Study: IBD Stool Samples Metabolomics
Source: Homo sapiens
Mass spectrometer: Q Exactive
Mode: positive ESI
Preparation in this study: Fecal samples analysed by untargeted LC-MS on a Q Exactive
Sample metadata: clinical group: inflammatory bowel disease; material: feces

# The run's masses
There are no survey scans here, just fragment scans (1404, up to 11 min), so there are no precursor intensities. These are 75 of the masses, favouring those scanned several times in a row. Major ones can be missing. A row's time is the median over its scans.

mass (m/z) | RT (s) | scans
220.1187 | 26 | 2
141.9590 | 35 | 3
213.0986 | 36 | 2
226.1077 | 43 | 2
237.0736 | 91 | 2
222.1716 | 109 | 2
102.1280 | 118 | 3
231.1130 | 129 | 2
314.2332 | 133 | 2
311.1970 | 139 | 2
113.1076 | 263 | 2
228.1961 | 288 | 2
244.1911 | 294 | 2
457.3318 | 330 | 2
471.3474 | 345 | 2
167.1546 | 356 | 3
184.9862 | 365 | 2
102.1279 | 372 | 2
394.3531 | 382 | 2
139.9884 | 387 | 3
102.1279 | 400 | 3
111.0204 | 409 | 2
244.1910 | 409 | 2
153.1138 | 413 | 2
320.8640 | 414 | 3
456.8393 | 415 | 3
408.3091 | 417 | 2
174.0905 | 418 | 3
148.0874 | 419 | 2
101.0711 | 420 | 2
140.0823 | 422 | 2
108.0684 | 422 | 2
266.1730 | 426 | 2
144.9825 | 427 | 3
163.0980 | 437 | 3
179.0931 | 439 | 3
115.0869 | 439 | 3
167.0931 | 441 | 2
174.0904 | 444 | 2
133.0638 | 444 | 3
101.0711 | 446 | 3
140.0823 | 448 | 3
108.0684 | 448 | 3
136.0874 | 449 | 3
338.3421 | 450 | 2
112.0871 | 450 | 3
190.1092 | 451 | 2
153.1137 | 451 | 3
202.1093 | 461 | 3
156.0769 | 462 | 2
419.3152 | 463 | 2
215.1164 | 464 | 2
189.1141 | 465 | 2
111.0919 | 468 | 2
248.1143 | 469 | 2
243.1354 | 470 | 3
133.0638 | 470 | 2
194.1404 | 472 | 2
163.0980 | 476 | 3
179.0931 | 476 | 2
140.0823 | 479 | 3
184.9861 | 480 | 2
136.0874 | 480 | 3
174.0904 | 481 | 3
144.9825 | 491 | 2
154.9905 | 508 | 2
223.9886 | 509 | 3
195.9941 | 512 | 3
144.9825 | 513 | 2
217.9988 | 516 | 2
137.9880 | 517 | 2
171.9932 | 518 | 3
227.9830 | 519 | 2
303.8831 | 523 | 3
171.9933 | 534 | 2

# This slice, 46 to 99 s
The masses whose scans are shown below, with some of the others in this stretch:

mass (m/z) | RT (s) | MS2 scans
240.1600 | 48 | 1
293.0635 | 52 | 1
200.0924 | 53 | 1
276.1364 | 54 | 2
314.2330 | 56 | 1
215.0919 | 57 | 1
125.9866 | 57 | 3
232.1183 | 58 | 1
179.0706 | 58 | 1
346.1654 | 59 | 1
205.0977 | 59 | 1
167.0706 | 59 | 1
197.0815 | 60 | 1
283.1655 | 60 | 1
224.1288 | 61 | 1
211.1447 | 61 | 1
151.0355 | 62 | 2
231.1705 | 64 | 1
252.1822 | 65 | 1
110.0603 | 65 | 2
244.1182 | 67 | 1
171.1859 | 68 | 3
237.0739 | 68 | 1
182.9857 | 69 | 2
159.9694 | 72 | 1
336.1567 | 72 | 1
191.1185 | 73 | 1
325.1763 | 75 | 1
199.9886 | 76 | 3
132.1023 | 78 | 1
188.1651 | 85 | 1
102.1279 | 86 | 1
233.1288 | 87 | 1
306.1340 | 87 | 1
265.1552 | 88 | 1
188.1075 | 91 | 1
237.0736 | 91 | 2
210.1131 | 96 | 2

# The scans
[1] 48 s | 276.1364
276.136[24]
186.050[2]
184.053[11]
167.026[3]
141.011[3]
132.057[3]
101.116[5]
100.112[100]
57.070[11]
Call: Formula candidates: C12H23NO4P+, score 0.64. Under C12H23NO4P+: assigned product ions: 100.112 C6H14N+, 57.070 C4H9+.

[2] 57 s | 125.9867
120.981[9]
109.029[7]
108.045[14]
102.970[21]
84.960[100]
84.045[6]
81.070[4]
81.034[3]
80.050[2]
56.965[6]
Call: Probably not a sample metabolite as such: calcium adduct ion, CaC3H4NO2+. Confidence 0.65.

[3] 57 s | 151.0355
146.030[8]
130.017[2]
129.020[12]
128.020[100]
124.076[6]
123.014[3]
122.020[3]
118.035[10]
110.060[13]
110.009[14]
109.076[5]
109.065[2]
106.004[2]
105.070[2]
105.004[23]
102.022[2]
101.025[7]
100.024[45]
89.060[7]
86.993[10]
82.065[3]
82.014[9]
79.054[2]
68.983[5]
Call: Probably not a sample metabolite as such: magnesium adduct ion, MgC5H7N2O2+. Confidence 0.79.

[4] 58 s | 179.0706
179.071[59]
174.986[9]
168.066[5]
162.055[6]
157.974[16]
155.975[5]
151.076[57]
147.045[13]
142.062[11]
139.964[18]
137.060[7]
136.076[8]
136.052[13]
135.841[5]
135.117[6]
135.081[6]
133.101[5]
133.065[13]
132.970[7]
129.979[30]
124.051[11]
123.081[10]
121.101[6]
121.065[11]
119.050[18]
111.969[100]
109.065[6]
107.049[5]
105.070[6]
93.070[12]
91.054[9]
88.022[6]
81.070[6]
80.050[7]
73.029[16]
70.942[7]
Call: Composition C10H11O3+; not identified further. Possibly formed in the source.

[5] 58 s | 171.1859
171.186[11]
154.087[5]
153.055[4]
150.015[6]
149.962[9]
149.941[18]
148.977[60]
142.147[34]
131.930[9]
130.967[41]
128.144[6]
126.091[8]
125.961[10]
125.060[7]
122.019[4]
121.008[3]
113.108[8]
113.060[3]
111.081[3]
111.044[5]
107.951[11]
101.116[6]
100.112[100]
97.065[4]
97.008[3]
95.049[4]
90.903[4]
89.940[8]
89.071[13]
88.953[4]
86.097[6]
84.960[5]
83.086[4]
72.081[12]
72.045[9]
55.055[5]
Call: Composition C10H23N2+; not identified further. A better scan would help confirm this.

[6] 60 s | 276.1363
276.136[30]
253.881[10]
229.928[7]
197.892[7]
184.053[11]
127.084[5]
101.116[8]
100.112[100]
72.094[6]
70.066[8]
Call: By mass alone: 100.112 C6H14N+, 70.066 C4H8N+. Formula candidates: C12H23NO4P+, score 0.24.

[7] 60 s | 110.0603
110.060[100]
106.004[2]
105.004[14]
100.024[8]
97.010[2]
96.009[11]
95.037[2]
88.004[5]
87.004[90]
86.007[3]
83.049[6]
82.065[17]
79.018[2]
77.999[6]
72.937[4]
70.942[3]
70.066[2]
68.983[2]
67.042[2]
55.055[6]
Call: Composition C6H8NO+; not identified further. A better scan would help confirm this.

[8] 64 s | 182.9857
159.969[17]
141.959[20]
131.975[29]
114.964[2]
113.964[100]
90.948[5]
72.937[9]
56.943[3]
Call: Reads as inorganic or metal-containing ion. Confidence 0.80.

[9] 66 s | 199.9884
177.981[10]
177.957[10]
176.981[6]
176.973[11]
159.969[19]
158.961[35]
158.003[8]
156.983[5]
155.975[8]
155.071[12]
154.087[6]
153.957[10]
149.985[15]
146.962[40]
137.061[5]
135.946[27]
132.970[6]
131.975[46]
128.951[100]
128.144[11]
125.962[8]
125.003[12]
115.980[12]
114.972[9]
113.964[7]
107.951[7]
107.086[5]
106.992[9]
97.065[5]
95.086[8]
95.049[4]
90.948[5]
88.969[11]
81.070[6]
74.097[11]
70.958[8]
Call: Reads as inorganic or metal-containing ion. Confidence 0.80.

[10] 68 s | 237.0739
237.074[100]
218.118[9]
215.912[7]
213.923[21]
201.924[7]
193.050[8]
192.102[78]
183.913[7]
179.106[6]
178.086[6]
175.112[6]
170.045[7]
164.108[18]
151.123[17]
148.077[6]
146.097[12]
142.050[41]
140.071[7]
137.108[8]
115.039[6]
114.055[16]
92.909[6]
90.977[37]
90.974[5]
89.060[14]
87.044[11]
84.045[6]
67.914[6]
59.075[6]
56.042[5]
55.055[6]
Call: Best ion formula, uncertain: C10H14NaO5+. This ion alone may not settle the call.

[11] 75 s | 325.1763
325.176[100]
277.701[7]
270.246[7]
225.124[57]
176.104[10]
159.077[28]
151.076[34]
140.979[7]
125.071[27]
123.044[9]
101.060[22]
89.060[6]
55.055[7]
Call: Formula candidates: C16H25N2O5+, score 0.82. Top candidate: [M+H]+ of C16H24N2O5. Under C16H25N2O5+: fragments: 225.124 C11H17N2O3+, 159.077 C6H11N2O3+, 151.076 C9H11O2+, 125.071 C6H9N2O+, 123.044 C7H7O2+, 101.060 C5H9O2+, 89.060 C4H9O2+, 55.055 C4H7+.

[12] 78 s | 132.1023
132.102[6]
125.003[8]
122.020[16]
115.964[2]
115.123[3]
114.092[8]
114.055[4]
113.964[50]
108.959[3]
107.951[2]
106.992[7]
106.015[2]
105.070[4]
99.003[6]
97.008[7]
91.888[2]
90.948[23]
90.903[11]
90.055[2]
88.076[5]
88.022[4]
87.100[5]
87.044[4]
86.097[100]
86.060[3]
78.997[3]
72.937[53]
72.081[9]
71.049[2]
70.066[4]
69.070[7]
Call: Likely formula C6H13NO2 ([M+H]+, ion C6H14NO2+). Much of the strong signal is not assigned to this ion.

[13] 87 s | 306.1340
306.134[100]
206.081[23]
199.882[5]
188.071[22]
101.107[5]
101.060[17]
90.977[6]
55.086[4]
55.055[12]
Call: Best ion formula, uncertain: C16H20NO5+. Confidence 0.74.
Peaks: m/z 306.134 precursor; m/z 206.081 C11H12NO3+ loss of C5H8O2; m/z 188.071 C11H10NO2+ loss of C5H10O3; m/z 101.060 C5H9O2+; m/z 55.055 C4H7+

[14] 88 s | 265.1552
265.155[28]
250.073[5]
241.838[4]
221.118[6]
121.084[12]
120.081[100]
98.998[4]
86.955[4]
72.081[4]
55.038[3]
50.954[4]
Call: Tentatively Phenylalanylvaline, CC(C)C(NC(=O)C(N)Cc1ccccc1)C(=O)O or a related isomer (C14H20N2O3, [M+H]+). Confidence 0.63.
Chance of each structure for C14H20N2O3 [M+H]+: Phenylalanylvaline, CC(C)C(NC(=O)C(N)Cc1ccccc1)C(=O)O 0.49; none of these 0.51
Peaks: m/z 265.155 precursor; m/z 221.118 C13H17O3+ loss of CH4N2; m/z 120.081 C8H10N+ loss of C6H11NO3; m/z 72.081 C4H10N+ loss of C10H11NO3

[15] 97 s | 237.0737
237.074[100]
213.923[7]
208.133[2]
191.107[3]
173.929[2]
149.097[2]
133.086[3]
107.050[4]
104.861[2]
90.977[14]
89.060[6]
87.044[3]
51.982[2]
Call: Composition C10H14NaO5+; not identified further. This ion alone may not settle the call.

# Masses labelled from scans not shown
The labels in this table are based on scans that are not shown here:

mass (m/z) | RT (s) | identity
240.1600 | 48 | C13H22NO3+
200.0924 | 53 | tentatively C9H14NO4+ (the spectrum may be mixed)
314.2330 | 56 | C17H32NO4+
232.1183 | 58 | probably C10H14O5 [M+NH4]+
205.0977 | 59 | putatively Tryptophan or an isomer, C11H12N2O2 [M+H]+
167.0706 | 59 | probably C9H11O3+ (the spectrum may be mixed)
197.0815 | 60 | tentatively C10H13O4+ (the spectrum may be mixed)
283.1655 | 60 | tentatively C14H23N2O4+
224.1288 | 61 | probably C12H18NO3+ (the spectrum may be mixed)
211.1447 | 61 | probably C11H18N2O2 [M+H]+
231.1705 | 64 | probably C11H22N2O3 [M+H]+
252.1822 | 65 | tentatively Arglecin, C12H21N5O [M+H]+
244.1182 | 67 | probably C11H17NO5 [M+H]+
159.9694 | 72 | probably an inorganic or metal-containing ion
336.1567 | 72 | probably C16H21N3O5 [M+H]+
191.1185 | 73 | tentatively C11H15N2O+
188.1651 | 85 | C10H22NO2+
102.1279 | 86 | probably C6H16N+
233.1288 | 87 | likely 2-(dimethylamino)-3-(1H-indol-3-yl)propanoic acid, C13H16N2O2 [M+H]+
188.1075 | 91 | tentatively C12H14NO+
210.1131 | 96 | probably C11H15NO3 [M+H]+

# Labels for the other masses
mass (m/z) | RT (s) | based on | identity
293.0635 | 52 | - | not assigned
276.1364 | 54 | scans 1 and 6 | not assigned
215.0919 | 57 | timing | probably [M+H]+ of the molecule that gives 232.1183 (C10H14O5)
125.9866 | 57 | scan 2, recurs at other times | probably a calcium adduct ion (perhaps background, or a peak's tail)
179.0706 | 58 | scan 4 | probably C10H11O3+
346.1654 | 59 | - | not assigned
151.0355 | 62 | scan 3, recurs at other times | probably a magnesium adduct ion (perhaps background, or a peak's tail)
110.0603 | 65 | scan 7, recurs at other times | probably C6H8NO+ (perhaps background, or a peak's tail)
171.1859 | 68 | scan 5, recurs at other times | probably C10H23N2+ (perhaps background, or a peak's tail)
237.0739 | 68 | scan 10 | tentatively C10H14NaO5+
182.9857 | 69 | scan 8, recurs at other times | probably an inorganic or metal-containing ion (perhaps background, or a peak's tail)
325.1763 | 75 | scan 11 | not assigned
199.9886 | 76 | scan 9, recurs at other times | probably an inorganic or metal-containing ion (perhaps background, or a peak's tail)
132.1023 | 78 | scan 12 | probably C6H13NO2 [M+H]+ (the spectrum may be mixed)
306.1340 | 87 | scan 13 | tentatively C16H20NO5+
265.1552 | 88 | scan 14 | tentatively Phenylalanylvaline or an isomer, C14H20N2O3 [M+H]+
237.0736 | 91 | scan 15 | probably C10H14NaO5+

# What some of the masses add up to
- At 58 s, 2 masses probably come from one molecule, C10H14O5: 232.1183 [M+NH4]+ and 215.0919 [M+H]+.